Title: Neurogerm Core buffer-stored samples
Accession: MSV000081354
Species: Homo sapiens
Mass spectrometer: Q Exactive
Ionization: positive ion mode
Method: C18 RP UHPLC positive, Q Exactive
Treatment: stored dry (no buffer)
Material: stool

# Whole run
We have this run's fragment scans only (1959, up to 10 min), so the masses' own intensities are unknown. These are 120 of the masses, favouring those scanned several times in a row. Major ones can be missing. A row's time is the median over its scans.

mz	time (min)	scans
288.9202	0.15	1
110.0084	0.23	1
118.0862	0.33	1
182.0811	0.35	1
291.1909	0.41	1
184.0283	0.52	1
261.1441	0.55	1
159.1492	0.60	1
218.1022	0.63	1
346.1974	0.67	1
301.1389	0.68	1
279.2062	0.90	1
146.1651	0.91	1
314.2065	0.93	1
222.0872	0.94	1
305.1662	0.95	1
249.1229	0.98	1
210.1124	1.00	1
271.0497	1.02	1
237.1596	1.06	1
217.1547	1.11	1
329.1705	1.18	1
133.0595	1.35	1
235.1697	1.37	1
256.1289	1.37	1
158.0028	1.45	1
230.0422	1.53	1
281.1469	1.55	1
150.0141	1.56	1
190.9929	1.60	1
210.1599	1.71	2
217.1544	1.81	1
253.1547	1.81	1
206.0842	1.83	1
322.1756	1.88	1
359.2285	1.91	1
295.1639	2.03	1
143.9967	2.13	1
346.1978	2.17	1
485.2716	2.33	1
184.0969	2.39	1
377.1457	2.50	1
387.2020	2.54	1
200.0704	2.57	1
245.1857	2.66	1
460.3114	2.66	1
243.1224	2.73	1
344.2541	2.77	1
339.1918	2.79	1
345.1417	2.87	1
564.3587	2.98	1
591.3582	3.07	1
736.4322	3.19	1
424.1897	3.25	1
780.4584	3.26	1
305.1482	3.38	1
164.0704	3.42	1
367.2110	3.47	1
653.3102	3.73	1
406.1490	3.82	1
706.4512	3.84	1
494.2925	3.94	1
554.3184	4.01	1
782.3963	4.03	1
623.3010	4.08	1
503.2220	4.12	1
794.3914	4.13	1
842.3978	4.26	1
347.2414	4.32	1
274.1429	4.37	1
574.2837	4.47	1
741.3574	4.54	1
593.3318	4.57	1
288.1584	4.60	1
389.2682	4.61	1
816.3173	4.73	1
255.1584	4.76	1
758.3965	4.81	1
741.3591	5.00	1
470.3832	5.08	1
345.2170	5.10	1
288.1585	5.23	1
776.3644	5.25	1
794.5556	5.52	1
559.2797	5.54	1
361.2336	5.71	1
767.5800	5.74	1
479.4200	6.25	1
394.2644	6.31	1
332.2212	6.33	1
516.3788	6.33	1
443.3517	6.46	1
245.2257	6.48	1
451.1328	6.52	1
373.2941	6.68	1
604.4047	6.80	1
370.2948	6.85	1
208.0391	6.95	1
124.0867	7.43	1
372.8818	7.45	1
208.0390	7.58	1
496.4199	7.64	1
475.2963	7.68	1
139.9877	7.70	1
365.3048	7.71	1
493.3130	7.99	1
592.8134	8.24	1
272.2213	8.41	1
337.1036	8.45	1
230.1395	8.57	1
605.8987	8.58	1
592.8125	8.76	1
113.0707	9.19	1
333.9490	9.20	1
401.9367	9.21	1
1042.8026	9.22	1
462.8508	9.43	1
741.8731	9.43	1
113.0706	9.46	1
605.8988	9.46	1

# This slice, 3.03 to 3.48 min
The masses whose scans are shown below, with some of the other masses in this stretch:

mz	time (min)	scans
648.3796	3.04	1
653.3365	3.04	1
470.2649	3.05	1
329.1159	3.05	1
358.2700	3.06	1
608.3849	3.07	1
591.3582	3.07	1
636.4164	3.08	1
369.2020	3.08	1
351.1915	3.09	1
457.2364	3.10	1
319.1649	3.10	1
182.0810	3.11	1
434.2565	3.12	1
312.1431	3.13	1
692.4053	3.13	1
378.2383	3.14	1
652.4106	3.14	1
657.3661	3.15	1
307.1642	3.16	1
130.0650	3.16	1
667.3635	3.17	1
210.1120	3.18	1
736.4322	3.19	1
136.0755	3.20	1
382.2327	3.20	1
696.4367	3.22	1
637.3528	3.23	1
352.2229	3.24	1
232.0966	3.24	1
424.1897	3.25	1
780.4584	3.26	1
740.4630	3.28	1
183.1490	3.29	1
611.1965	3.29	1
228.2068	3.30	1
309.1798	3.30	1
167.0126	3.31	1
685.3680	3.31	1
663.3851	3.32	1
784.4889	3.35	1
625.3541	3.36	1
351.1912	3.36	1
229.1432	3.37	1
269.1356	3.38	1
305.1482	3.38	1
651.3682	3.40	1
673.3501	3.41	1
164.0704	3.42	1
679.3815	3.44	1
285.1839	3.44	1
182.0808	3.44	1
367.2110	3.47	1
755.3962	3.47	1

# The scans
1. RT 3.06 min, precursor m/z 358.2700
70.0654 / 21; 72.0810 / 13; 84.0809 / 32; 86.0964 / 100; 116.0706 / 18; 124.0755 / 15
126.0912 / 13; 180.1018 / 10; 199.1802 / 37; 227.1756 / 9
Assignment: Tentative composition C18H36N3O4+. Confidence 0.55.
Assigned peaks: 227.1756 C12H23N2O2+ (loss of C6H13NO2); 199.1802 C11H23N2O+ (loss of C7H13NO3); 180.1018 C10H14NO2+; 126.0912 C7H12NO+; 124.0755 C7H10NO+; 116.0706 C5H10NO2+; 86.0964 C5H12N+; 84.0809 C5H10N+; 72.0810 C4H10N+; 70.0654 C4H8N+
Possible structures for C18H35N3O4 [M+H]+ (probability): Leu-leu-leu, CC(C)CC(N)C(=O)NC(CC(C)C)C(=O)NC(CC(C)C)C(=O)O 19%; Ile-Ile-Ile, CCC(C)C(N)C(=O)NC(C(=O)NC(C(=O)O)C(C)CC)C(C)CC 12%; Leu-Ile-Ile, CCC(C)C(NC(=O)C(NC(=O)C(N)CC(C)C)C(C)CC)C(=O)O 4%; Ile-Ile-Leu, CCC(C)C(N)C(=O)NC(C(=O)NC(CC(C)C)C(=O)O)C(C)CC 3%; none of these 62%

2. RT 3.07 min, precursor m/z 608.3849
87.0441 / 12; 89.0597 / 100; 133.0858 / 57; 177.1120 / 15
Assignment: Tentative: HO-PEG13-OH (C26H54O14, [M+NH4]+), O(CCOCCOCCOCCOCCOCCO)CCOCCOCCOCCOCCOCCOCCO, or a close isomer.
Assigned peaks: 177.1120 C8H17O4+; 133.0858 C6H13O3+; 89.0597 C4H9O2+; 87.0441 C4H7O2+

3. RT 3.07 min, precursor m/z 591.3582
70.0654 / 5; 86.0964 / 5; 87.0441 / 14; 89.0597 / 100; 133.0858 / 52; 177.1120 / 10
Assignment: Appears at about the same time as scan 2, and the two masses fit one molecule, C26H54O14, as [M+NH4]+ there and [M+H]+ here. Formula C26H54O14, ion [M+H]+. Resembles HO-PEG13-OH (OCCOCCOCCOCCOCCOCCOCCOCCOCCOCCOCCOCCOCCO) but not peak for peak; possibly an isomer.
Assigned peaks: 177.1120 C8H17O4+; 133.0858 C6H13O3+; 89.0597 C4H9O2+; 87.0441 C4H7O2+

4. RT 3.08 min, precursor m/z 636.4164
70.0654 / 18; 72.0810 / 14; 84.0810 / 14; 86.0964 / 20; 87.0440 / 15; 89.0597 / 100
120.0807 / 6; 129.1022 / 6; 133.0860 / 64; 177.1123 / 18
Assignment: Tentative composition C28H62NO14+. Confidence 0.60.
Assigned peaks: 177.1123 C8H17O4+; 133.0860 C6H13O3+; 89.0597 C4H9O2+; 87.0440 C4H7O2+
Possible structures for C28H58O14 [M+NH4]+ (probability): OCCOCCOCCOCCOCCOCCOCCCCOCCOCCOCCOCCOCCOCCO (in silico) 10%; CCOCCOCCOCCOCCOCCOCCOCCOCCOCCOCCOCCOCCOCCO 4%; none of these 86%

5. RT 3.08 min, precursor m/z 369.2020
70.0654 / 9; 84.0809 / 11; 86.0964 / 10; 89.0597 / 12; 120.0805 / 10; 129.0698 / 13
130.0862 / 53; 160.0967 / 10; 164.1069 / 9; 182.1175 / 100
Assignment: Tentative composition C18H29N2O6+. Confidence 0.55.
Assigned peaks: 182.1175 C10H16NO2+ (loss of C8H13NO4); 164.1069 C10H14NO+; 160.0967 C7H14NO3+; 130.0862 C6H12NO2+; 129.0698 C10H9+; 120.0805 C8H10N+; 89.0597 C4H9O2+; 86.0964 C5H12N+; 84.0809 C5H10N+; 70.0654 C4H8N+
Possible structures for C18H28N2O6 [M+H]+ (probability): CC(=NCC(NC(=O)OC(C)(C)C)C(=O)O)C1=C(O)CC(C)(C)CC1=O 39%; none of these 61%

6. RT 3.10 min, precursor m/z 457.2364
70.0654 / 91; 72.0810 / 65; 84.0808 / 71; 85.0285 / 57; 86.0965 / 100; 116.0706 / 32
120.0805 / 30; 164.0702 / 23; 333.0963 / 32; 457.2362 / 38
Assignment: Ranked ion formulas (unconfirmed): C22H37N2O6S+ 0.51. If C22H37N2O6S+: peaks explained: 164.0702 C9H10NO2+, 120.0805 C8H10N+, 116.0706 C5H10NO2+, 86.0965 C5H12N+, 85.0285 C4H5O2+, 84.0808 C5H10N+, 72.0810 C4H10N+, 70.0654 C4H8N+.

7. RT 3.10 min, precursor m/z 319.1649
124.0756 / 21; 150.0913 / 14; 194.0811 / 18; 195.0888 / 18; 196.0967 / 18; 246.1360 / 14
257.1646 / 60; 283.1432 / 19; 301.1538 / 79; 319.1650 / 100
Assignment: Likely formula C17H22N2O4 ([M+H]+, ion C17H23N2O4+). Confidence 0.91.
Assigned peaks: 319.1650 precursor; 301.1538 C17H21N2O3+ (loss of H2O); 283.1432 C17H19N2O2+ (loss of 2 H2O); 257.1646 C16H21N2O+ (loss of CH2O3); 246.1360 C14H18N2O2+•; 196.0967 C10H14NO3+ (loss of C7H9NO); 195.0888 C10H13NO3+•; 194.0811 C10H12NO3+ (loss of C7H11NO); 150.0913 C9H12NO+ (loss of C8H11NO3); 124.0756 C7H10NO+ (loss of C10H13NO3)

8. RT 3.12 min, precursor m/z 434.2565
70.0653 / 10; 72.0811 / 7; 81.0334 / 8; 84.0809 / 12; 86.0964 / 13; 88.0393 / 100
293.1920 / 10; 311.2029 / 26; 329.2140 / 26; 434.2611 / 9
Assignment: Ranked ion formulas (unconfirmed): C21H40NO6S+ 0.49. By mass alone: 88.0393 C3H6NO2+, 86.0964 C5H12N+, 84.0809 C5H10N+, 81.0334 C5H5O+, 72.0811 C4H10N+, 70.0653 C4H8N+.

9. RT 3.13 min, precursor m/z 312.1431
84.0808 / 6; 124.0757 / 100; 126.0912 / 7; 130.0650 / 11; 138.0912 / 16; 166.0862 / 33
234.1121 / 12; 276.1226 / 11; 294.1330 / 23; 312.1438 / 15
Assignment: The ion is C15H22NO6+. Confidence 0.99.
Assigned peaks: 312.1438 precursor; 294.1330 C15H20NO5+ (loss of H2O); 276.1226 C15H18NO4+ (loss of 2 H2O); 234.1121 C13H16NO3+ (loss of C2H6O3); 166.0862 C9H12NO2+ (loss of C6H10O4); 138.0912 C8H12NO+ (loss of C7H10O5); 130.0650 C9H8N+ (loss of C6H14O6); 126.0912 C7H12NO+ (loss of C8H10O5); 124.0757 C7H10NO+ (loss of C8H12O5); 84.0808 C5H10N+

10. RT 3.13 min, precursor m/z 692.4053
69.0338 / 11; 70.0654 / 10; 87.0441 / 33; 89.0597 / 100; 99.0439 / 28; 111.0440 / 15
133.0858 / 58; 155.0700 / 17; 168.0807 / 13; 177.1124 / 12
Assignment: Likely formula C30H58O16 ([M+NH4]+, ion C30H62NO16+). Confidence 0.95.
Assigned peaks: 177.1124 C8H17O4+; 168.0807 C12H10N+; 155.0700 C8H11O3+; 133.0858 C6H13O3+; 111.0440 C6H7O2+; 99.0439 C5H7O2+; 89.0597 C4H9O2+; 87.0441 C4H7O2+; 69.0338 C4H5O+

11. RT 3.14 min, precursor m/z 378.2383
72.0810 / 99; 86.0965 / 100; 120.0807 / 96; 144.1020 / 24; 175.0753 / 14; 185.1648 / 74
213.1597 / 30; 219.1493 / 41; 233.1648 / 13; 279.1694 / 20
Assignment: Likely formula C20H31N3O4 ([M+H]+, ion C20H32N3O4+). Confidence 0.98. Likely class: Polypeptides.
Assigned peaks: 279.1694 C15H23N2O3+ (loss of C5H9NO); 233.1648 C14H21N2O+ (loss of C6H11NO3); 219.1493 C13H19N2O+ (loss of C7H13NO3); 213.1597 C11H21N2O2+ (loss of C9H11NO2); 185.1648 C10H21N2O+ (loss of C10H11NO3); 175.0753 C11H11O2+; 144.1020 C7H14NO2+; 120.0807 C8H10N+; 86.0965 C5H12N+; 72.0810 C4H10N+
Possible structures for C20H31N3O4 [M+H]+ (probability): Val-Leu-Phe, CC(C)CC(NC(=O)C(N)C(C)C)C(=O)NC(Cc1ccccc1)C(=O)O 19%; Val-Ile-Phe, CCC(C)C(NC(=O)C(N)C(C)C)C(=O)NC(Cc1ccccc1)C(=O)O 8%; none of these 73%

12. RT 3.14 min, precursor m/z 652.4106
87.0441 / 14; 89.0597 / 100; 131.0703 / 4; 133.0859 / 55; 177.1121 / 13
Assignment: Level 3: C28H58O15 | [M+NH4]+ | HO-PEG14-OH or isomer | OCCOCCOCCOCCOCCOCCOCCOCCOCCOCCOCCOCCOCCOCCO.
Assigned peaks: 177.1121 C8H17O4+; 133.0859 C6H13O3+; 131.0703 C6H11O3+; 89.0597 C4H9O2+; 87.0441 C4H7O2+

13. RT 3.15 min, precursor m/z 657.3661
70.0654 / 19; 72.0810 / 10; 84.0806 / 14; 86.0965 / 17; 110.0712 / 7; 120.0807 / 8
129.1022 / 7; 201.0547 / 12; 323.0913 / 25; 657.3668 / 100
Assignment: Appears at about the same time as scan 12, and the two masses fit one molecule, C28H58O15, as [M+NH4]+ there and [M+Na]+ here. Going by this scan only: By mass alone: 129.1022 C6H13N2O+, 120.0807 C8H10N+, 110.0712 C5H8N3+, 86.0965 C5H12N+, 84.0806 C5H10N+, 72.0810 C4H10N+, 70.0654 C4H8N+. Possible markers: 120.0807 (phenylalanine immonium), 110.0712 (histidine immonium), 86.0965 (leucine or isoleucine immonium).

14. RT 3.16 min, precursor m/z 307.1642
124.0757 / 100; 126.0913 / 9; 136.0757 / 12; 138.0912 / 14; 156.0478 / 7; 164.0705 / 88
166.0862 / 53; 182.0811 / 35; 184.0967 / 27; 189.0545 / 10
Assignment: Tentative composition C16H23N2O4+. A better scan would help confirm this. Confidence 0.89.
Assigned peaks: 189.0545 C11H9O3+ (loss of C5H14N2O); 184.0967 C9H14NO3+ (loss of C7H9NO); 182.0811 C9H12NO3+ (loss of C7H11NO); 166.0862 C9H12NO2+ (loss of C7H11NO2); 164.0705 C9H10NO2+ (loss of C7H13NO2); 138.0912 C8H12NO+ (loss of C8H11NO3); 136.0757 C8H10NO+ (loss of C8H13NO3); 126.0913 C7H12NO+ (loss of C9H11NO3); 124.0757 C7H10NO+ (loss of C9H13NO3)

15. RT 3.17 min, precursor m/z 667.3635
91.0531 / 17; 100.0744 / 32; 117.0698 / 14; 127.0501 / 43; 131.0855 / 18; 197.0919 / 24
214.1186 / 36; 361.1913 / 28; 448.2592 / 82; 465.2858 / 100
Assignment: By mass alone: 131.0855 C10H11+, 127.0501 C5H7N2O2+, 117.0698 C9H9+.

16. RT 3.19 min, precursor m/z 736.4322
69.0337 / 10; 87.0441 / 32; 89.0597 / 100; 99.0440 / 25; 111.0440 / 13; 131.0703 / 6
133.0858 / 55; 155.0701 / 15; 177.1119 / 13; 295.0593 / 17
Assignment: Likely formula C32H62O17 ([M+NH4]+, ion C32H66NO17+). Confidence 0.88.
Assigned peaks: 295.0593 C17H11O5+; 177.1119 C8H17O4+; 155.0701 C8H11O3+; 133.0858 C6H13O3+; 131.0703 C6H11O3+; 111.0440 C6H7O2+; 99.0440 C5H7O2+; 89.0597 C4H9O2+; 87.0441 C4H7O2+; 69.0337 C4H5O+
Possible structures for C32H62O17 [M+NH4]+ (probability): OCCOCCOCCOCCOCCOCCOCCOC1COC2C(OCCOCCOCCOCCOCCOCCO)COC12 (in silico) 12%; none of these 88%

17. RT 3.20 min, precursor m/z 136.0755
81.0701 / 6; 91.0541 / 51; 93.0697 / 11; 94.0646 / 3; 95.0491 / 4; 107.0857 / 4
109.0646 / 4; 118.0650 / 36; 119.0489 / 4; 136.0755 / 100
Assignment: The ion is C8H10NO+. Confidence 1.00.
Assigned peaks: 136.0755 precursor; 119.0489 C8H7O+ (loss of NH3); 118.0650 C8H8N+ (loss of H2O); 109.0646 C7H9O+ (loss of HCN); 95.0491 C6H7O+ (loss of C2H3N); 94.0646 C6H8N+ (loss of C2H2O); 93.0697 C7H9+ (loss of HNCO); 91.0541 C7H7+ (loss of CH3NO); 81.0701 C6H9+ (loss of C2HNO)

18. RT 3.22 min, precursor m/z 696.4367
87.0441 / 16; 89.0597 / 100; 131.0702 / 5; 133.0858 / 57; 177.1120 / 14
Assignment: Likely HO-PEG15-OH, OCCOCCOCCOCCOCCOCCOCCOCCOCCOCCOCCOCCOCCOCCOCCO (C30H62O16, [M+NH4]+). Confidence 0.89. Likely class: Organooxygen compounds.
Assigned peaks: 177.1120 C8H17O4+; 133.0858 C6H13O3+; 131.0702 C6H11O3+; 89.0597 C4H9O2+; 87.0441 C4H7O2+
Possible structures for C30H62O16 [M+NH4]+ (probability): HO-PEG15-OH, OCCOCCOCCOCCOCCOCCOCCOCCOCCOCCOCCOCCOCCOCCOCCO 89%; none of these 11%

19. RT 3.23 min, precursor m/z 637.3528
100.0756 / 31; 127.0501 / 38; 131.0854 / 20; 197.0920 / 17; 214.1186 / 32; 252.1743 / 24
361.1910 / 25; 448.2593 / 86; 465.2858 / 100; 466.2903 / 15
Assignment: By mass alone: 131.0854 C10H11+, 127.0501 C5H7N2O2+, 100.0756 C5H10NO+.

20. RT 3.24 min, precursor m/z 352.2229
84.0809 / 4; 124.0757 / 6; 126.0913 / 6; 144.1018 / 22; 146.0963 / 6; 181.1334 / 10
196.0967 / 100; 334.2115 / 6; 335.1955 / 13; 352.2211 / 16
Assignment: Likely formula C18H29N3O4 ([M+H]+, ion C18H30N3O4+). Confidence 0.81.
Assigned peaks: 352.2211 precursor; 335.1955 C18H27N2O4+ (loss of NH3); 334.2115 C18H28N3O3+ (loss of H2O); 196.0967 C10H14NO3+ (loss of C8H16N2O); 181.1334 C10H17N2O+ (loss of C8H13NO3); 146.0963 C10H12N+; 144.1018 C7H14NO2+; 126.0913 C7H12NO+; 124.0757 C7H10NO+; 84.0809 C5H10N+

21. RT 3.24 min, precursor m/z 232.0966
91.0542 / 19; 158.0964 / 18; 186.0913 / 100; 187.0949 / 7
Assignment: Likely formula C13H13NO3 ([M+H]+, ion C13H14NO3+). Confidence 0.89.
Assigned peaks: 186.0913 C12H12NO+ (loss of CH2O2); 158.0964 C11H12N+ (loss of C2H2O3); 91.0542 C7H7+ (loss of C6H7NO3)

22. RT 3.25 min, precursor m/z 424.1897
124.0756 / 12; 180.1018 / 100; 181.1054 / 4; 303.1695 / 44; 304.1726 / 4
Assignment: Tentative composition C20H30N3O5S+. Confidence 0.69. Likely class: Benzene and substituted derivatives. A better scan would help confirm this.
Assigned peaks: 303.1695 C17H23N2O3+ (loss of C3H7NO2S); 180.1018 C10H14NO2+; 124.0756 C7H10NO+

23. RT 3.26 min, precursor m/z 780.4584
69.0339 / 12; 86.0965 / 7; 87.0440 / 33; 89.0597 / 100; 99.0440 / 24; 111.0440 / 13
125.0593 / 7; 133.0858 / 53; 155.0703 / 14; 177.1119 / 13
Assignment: By mass alone: 155.0703 C8H11O3+, 133.0858 C6H13O3+, 111.0440 C6H7O2+, 99.0440 C5H7O2+, 89.0597 C4H9O2+, 87.0440 C4H7O2+, 86.0965 C5H12N+, 69.0339 C4H5O+. Possible markers: 133.0858 (polyethylene glycol unit), 89.0597 (polyethylene glycol unit).

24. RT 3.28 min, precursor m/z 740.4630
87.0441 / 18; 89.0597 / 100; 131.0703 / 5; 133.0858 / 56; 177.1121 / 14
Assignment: Likely HO-PEG16-OH, OCCOCCOCCOCCOCCOCCOCCOCCOCCOCCOCCOCCOCCOCCOCCOCCO (C32H66O17, [M+NH4]+). Confidence 0.84. Likely class: Organooxygen compounds.
Assigned peaks: 177.1121 C8H17O4+; 133.0858 C6H13O3+; 131.0703 C6H11O3+; 89.0597 C4H9O2+; 87.0441 C4H7O2+
Possible structures for C32H66O17 [M+NH4]+ (probability): HO-PEG16-OH, OCCOCCOCCOCCOCCOCCOCCOCCOCCOCCOCCOCCOCCOCCOCCOCCO 84%; none of these 16%

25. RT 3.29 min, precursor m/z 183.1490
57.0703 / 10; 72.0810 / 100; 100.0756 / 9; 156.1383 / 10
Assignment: The ion is C10H19N2O+. Confidence 1.00.
Assigned peaks: 156.1383 C9H18NO+ (loss of HCN); 100.0756 C5H10NO+ (loss of C5H9N); 72.0810 C4H10N+ (loss of C6H9NO); 57.0703 C4H9+ (loss of C6H10N2O)

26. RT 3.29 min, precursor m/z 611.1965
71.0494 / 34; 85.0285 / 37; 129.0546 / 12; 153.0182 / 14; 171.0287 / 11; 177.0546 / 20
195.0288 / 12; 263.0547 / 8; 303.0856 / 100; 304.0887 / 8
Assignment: Putatively Hesperidin (C28H34O15, [M+H]+): OC1C(COC2OC(C)C(O)C(O)C2O)OC(Oc2cc(O)c3c(c2)OC(c2ccc(OC)c(O)c2)CC3=O)C(O)C1O Could also be Neohesperidin (COc1ccc(C2CC(=O)c3c(O)cc(OC4OC(CO)C(O)C(O)C4OC4OC(C)C(O)C(O)C4O)cc3O2)cc1O). Class: Phenylpropanoids and polyketides > Flavonoids.
Assigned peaks: 303.0856 C16H15O6+; 263.0547 C13H11O6+; 195.0288 C9H7O5+; 177.0546 C10H9O3+; 171.0287 C7H7O5+; 153.0182 C7H5O4+; 129.0546 C6H9O3+; 85.0285 C4H5O2+; 71.0494 C4H7O+

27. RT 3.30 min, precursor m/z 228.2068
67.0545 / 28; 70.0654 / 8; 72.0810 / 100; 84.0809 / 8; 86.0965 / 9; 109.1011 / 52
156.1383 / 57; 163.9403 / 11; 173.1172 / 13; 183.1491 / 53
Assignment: Tentative composition C12H26N3O+. A better scan would help confirm this. Confidence 0.90.
Assigned peaks: 183.1491 C10H19N2O+ (loss of C2H7N); 156.1383 C9H18NO+ (loss of C3H8N2); 109.1011 C8H13+ (loss of C4H13N3O); 86.0965 C5H12N+ (loss of C7H14N2O); 84.0809 C5H10N+ (loss of C7H16N2O); 72.0810 C4H10N+ (loss of C8H16N2O); 70.0654 C4H8N+ (loss of C8H18N2O); 67.0545 C5H7+ (loss of C7H19N3O)

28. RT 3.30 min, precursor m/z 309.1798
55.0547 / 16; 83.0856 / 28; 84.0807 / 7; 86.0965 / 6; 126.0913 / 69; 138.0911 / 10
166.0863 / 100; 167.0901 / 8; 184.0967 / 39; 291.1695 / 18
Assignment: Tentative composition C16H25N2O4+. A better scan would help confirm this. Confidence 0.81.
Assigned peaks: 291.1695 C16H23N2O3+ (loss of H2O); 184.0967 C9H14NO3+ (loss of C7H11NO); 166.0863 C9H12NO2+ (loss of C7H13NO2); 138.0911 C8H12NO+ (loss of C8H13NO3); 126.0913 C7H12NO+ (loss of C9H13NO3); 86.0965 C5H12N+; 84.0807 C5H10N+; 83.0856 C6H11+; 55.0547 C4H7+

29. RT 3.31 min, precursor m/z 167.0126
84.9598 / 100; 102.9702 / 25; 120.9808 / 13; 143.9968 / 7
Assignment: Reads as inorganic or metal-containing ion. Confidence 0.80.

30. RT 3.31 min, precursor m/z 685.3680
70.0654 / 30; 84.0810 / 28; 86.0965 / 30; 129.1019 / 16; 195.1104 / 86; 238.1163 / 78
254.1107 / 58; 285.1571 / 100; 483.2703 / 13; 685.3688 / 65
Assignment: Ranked ion formulas (unconfirmed): C37H53N2O10+ 0.11. By mass alone: 86.0965 C5H12N+, 84.0810 C5H10N+, 70.0654 C4H8N+. Possible markers: 86.0965 (leucine or isoleucine immonium), 84.0810 (lysine or pipecolate immonium), 70.0654 (proline immonium).

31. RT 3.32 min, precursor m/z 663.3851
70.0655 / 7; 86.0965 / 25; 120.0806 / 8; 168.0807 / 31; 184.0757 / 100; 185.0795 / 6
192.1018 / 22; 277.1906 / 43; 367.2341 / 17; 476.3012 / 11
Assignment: By mass alone: 120.0806 C8H10N+, 86.0965 C5H12N+, 70.0655 C4H8N+.

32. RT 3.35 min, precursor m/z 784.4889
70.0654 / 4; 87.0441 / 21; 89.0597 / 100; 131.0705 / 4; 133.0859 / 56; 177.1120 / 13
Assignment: Likely HO-PEG17-OH, OCCOCCOCCOCCOCCOCCOCCOCCOCCOCCOCCOCCOCCOCCOCCOCCOCCO (C34H70O18, [M+NH4]+). Confidence 0.87. Likely class: Organooxygen compounds.
Assigned peaks: 177.1120 C8H17O4+; 133.0859 C6H13O3+; 131.0705 C6H11O3+; 89.0597 C4H9O2+; 87.0441 C4H7O2+
Possible structures for C34H70O18 [M+NH4]+ (probability): HO-PEG17-OH, OCCOCCOCCOCCOCCOCCOCCOCCOCCOCCOCCOCCOCCOCCOCCOCCOCCO 87%; none of these 13%

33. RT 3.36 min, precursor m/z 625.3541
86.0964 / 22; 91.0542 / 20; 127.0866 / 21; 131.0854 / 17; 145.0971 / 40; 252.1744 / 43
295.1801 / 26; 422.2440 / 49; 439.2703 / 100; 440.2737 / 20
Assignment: Ranked ion formulas (unconfirmed): C29H49N6O9+ 0.09. By mass alone: 145.0971 C6H13N2O2+, 131.0854 C10H11+, 127.0866 C6H11N2O+, 91.0542 C7H7+, 86.0964 C5H12N+. Possible markers: 91.0542 (benzyl or tropylium), 86.0964 (leucine or isoleucine immonium).

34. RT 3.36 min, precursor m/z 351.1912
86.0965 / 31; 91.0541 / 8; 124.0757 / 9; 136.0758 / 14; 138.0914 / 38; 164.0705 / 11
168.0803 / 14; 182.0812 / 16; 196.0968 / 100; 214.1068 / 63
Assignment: Ranked ion formulas (unconfirmed): C18H27N2O5+ 0.54. The first would be C18H26N2O5 as [M+H]+. If C18H27N2O5+: fragments: 214.1068 C10H16NO4+, 196.0968 C10H14NO3+, 182.0812 C9H12NO3+, 168.0803 C12H10N+, 164.0705 C9H10NO2+, 138.0914 C8H12NO+, 136.0758 C8H10NO+, 124.0757 C7H10NO+, 91.0541 C7H7+, 86.0965 C5H12N+.

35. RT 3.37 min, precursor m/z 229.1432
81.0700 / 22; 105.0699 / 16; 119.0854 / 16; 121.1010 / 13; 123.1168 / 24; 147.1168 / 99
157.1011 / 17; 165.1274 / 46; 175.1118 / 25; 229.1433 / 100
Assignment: Tentative: FA 12:2;O2 (C12H20O4, [M+H]+). Belongs to fatty acid.
Assigned peaks: 229.1433 precursor; 175.1118 C12H15O+ (loss of 3 H2O); 165.1274 C11H17O+ (loss of CH2O2 + H2O); 157.1011 C12H13+; 147.1168 C11H15+; 123.1168 C9H15+ (loss of C3H6O4); 121.1010 C9H13+ (loss of C3H8O4); 119.0854 C9H11+; 105.0699 C8H9+; 81.0700 C6H9+ (loss of C6H12O4)

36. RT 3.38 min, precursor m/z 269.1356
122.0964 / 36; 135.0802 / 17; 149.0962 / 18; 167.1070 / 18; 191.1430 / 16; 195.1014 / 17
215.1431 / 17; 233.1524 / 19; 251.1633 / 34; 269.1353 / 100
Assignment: By mass alone: 122.0964 C8H12N+.

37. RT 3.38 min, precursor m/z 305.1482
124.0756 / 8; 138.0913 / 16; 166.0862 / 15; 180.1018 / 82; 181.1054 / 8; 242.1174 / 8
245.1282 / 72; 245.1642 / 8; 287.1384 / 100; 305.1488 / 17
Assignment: Likely formula C16H20N2O4 ([M+H]+, ion C16H21N2O4+). Confidence 0.95. Likely class: Pyrrolines.
Assigned peaks: 305.1488 precursor; 287.1384 C16H19N2O3+ (loss of H2O); 245.1282 C14H17N2O2+ (loss of C2H4O2); 242.1174 C15H16NO2+ (loss of CH5NO2); 180.1018 C10H14NO2+ (loss of C6H7NO2); 166.0862 C9H12NO2+ (loss of C7H9NO2); 138.0913 C8H12NO+ (loss of C8H9NO3); 124.0756 C7H10NO+ (loss of C9H11NO3)
Possible structures for C16H20N2O4 [M+H]+ (probability): CCC1=C(C=C2NC(=O)C(CCC(=O)O)=C2C)NC(=O)C1C 14%; CCC1C(=O)NC(C=C2NC(=O)C(CCC(=O)O)=C2C)=C1C 14%; none of these 72%

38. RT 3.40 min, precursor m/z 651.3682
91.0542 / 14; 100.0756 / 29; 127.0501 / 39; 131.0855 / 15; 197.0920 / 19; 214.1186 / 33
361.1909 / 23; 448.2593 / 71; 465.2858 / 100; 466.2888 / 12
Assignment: Likely formula C35H50N6O4S ([M+H]+, ion C35H51N6O4S+). Confidence 0.88. Likely class: Carboxylic acids and derivatives.
Assigned peaks: 465.2858 C27H37N4O3+ (loss of C8H14N2OS); 448.2593 C27H34N3O3+; 214.1186 C9H16N3O3+; 197.0920 C9H13N2O3+; 131.0855 C10H11+; 127.0501 C5H7N2O2+; 100.0756 C5H10NO+; 91.0542 C7H7+
Possible structures for C35H50N6O4S [M+H]+ (probability): CC(CO)c1nc(CN(C)C(=O)NC(CCN2CCOCC2)C(=O)NC(CCC(N)Cc2ccccc2)Cc2ccccc2)cs1 27%; CN(Cc1csc(C(C)(C)O)n1)C(=O)NC(CCN1CCOCC1)C(=O)NC(CCC(N)Cc1ccccc1)Cc1ccccc1 7%; none of these 66%

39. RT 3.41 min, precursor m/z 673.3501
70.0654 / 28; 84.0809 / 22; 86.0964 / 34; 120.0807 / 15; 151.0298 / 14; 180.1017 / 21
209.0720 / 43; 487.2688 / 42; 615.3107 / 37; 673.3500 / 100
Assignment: Appears at about the same time as scan 38, and the two masses fit one molecule, C35H50N6O4S, as [M+H]+ there and [M+Na]+ here. [M+Na]+ of C35H50N6O4S; a weak lead is CN(Cc1csc(C(C)(C)O)n1)C(=O)NC(CCN1CCOCC1)C(=O)NC(CCC(N)Cc1ccccc1)Cc1ccccc1 or something close to it. Confidence 0.51. Likely class: Carboxylic acids and derivatives. Another ion of the same compound would help confirm this.
Assigned peaks: 673.3500 precursor; 209.0720 C8H14N2NaOS+; 180.1017 C10H14NO2+; 120.0807 C8H10N+; 86.0964 C5H12N+; 84.0809 C5H10N+; 70.0654 C4H8N+

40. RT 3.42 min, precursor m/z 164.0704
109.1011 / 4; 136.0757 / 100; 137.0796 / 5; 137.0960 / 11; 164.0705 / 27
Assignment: The ion is C9H10NO2+. A better scan would help confirm this. Confidence 0.98.
Assigned peaks: 164.0705 precursor; 136.0757 C8H10NO+ (loss of CO)
Possible structures for C9H11NO3 [M+H-H2O]+ (probability): Tyrosine, NC(Cc1ccc(O)cc1)C(=O)O 13%; none of these 87%

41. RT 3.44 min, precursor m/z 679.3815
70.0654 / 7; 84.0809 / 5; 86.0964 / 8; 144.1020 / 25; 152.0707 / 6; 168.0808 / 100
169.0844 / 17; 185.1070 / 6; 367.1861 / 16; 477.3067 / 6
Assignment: By mass alone: 152.0707 C8H10NO2+, 144.1020 C7H14NO2+, 86.0964 C5H12N+, 84.0809 C5H10N+, 70.0654 C4H8N+.

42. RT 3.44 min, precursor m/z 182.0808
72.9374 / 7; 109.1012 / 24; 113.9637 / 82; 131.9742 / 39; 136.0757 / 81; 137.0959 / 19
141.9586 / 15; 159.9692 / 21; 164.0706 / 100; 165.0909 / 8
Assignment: Likely formula C9H11NO3 ([M+H]+, ion C9H12NO3+). Much of the strong signal is not assigned to this ion.

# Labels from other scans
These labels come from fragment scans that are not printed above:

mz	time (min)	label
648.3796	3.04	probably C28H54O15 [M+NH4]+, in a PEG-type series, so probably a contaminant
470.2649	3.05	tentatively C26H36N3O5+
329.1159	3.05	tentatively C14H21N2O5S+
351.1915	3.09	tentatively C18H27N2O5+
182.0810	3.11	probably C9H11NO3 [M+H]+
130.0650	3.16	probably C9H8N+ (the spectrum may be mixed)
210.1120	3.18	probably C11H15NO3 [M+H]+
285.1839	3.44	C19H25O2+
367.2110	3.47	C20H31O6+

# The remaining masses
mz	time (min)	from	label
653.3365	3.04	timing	probably [M+Na]+ of the molecule that gives 648.3796 (C28H54O15), in a PEG-type series, so probably a contaminant
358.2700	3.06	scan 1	tentatively C18H36N3O4+
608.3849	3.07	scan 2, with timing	probably [M+NH4]+ of the molecule that gives 591.3582 (tentatively HO-PEG13-OH or an isomer), usually a lab contaminant
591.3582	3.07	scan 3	tentatively HO-PEG13-OH or an isomer, C26H54O14 [M+H]+, usually a lab contaminant
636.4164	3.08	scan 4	tentatively C28H62NO14+, in a PEG-type series, so probably a contaminant
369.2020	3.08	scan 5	tentatively C18H29N2O6+
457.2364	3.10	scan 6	unlabelled
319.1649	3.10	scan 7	probably C17H22N2O4 [M+H]+
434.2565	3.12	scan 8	unlabelled
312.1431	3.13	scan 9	C15H22NO6+
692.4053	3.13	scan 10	probably C30H58O16 [M+NH4]+, in a PEG-type series, so probably a contaminant
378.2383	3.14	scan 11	probably C20H31N3O4 [M+H]+
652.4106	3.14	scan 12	tentatively HO-PEG14-OH or an isomer, C28H58O15 [M+NH4]+, usually a lab contaminant
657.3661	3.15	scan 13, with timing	probably [M+Na]+ of the molecule that gives 652.4106 (tentatively HO-PEG14-OH or an isomer), usually a lab contaminant
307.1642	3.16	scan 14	tentatively C16H23N2O4+
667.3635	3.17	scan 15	unlabelled
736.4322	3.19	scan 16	probably C32H62O17 [M+NH4]+, in a PEG-type series, so probably a contaminant
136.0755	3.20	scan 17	C8H10NO+
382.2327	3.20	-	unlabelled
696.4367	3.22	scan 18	likely HO-PEG15-OH, C30H62O16 [M+NH4]+, usually a lab contaminant
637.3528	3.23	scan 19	unlabelled
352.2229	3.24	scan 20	probably C18H29N3O4 [M+H]+
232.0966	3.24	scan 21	probably C13H13NO3 [M+H]+
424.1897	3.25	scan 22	tentatively C20H30N3O5S+
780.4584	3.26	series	probably an ethoxylated polymer, one of a series with steps of C2H4O
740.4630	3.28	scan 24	likely HO-PEG16-OH, C32H66O17 [M+NH4]+, usually a lab contaminant
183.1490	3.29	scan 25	C10H19N2O+
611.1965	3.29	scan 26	putatively Hesperidin or an isomer, C28H34O15 [M+H]+
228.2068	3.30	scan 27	tentatively C12H26N3O+
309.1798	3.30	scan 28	tentatively C16H25N2O4+
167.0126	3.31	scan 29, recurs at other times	probably an inorganic or metal-containing ion (perhaps background, or a peak's tail)
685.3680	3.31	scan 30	unlabelled
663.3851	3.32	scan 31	unlabelled
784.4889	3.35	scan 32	likely HO-PEG17-OH, C34H70O18 [M+NH4]+, usually a lab contaminant
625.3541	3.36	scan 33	unlabelled
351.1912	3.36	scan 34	unlabelled
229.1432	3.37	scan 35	tentatively FA 12:2;O2 or an isomer, C12H20O4 [M+H]+
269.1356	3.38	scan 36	unlabelled
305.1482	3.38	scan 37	probably C16H20N2O4 [M+H]+
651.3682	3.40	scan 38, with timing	probably [M+H]+ of the molecule that gives 673.3501 (C35H50N6O4S)
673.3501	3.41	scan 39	tentatively CN(Cc1csc(C(C)(C)O)n1)C(=O)NC(CCN1CCOCC1)C(=O)NC(CCC(N)Cc1ccccc1)Cc1ccccc1 or an isomer, C35H50N6O4S [M+Na]+
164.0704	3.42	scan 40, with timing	probably [M+H-H2O]+ of the molecule that gives 182.0808 (C9H11NO3)
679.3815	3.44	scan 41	unlabelled
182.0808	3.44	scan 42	probably C9H11NO3 [M+H]+ (the spectrum may be mixed)
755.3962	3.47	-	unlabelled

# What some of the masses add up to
- At 3.04 min, 2 masses probably come from one molecule, C28H54O15, in a PEG-type series, so probably a contaminant: 648.3796 [M+NH4]+ and 653.3365 [M+Na]+.
- At 3.07 min, 2 masses probably come from one molecule, tentatively HO-PEG13-OH or an isomer (C26H54O14), usually a lab contaminant: 591.3582 [M+H]+ and 608.3849 [M+NH4]+.
- At 3.14 min, 2 masses probably come from one molecule, tentatively HO-PEG14-OH or an isomer (C28H58O15), usually a lab contaminant: 652.4106 [M+NH4]+ and 657.3661 [M+Na]+.
- At 3.41 min, 2 masses probably come from one molecule, tentatively CN(Cc1csc(C(C)(C)O)n1)C(=O)NC(CCN1CCOCC1)C(=O)NC(CCC(N)Cc1ccccc1)Cc1ccccc1 or an isomer (C35H50N6O4S): 673.3501 [M+Na]+ and 651.3682 [M+H]+.
- At 3.44 min, 2 masses probably come from one molecule, C9H11NO3: 182.0808 [M+H]+ and 164.0704 [M+H-H2O]+.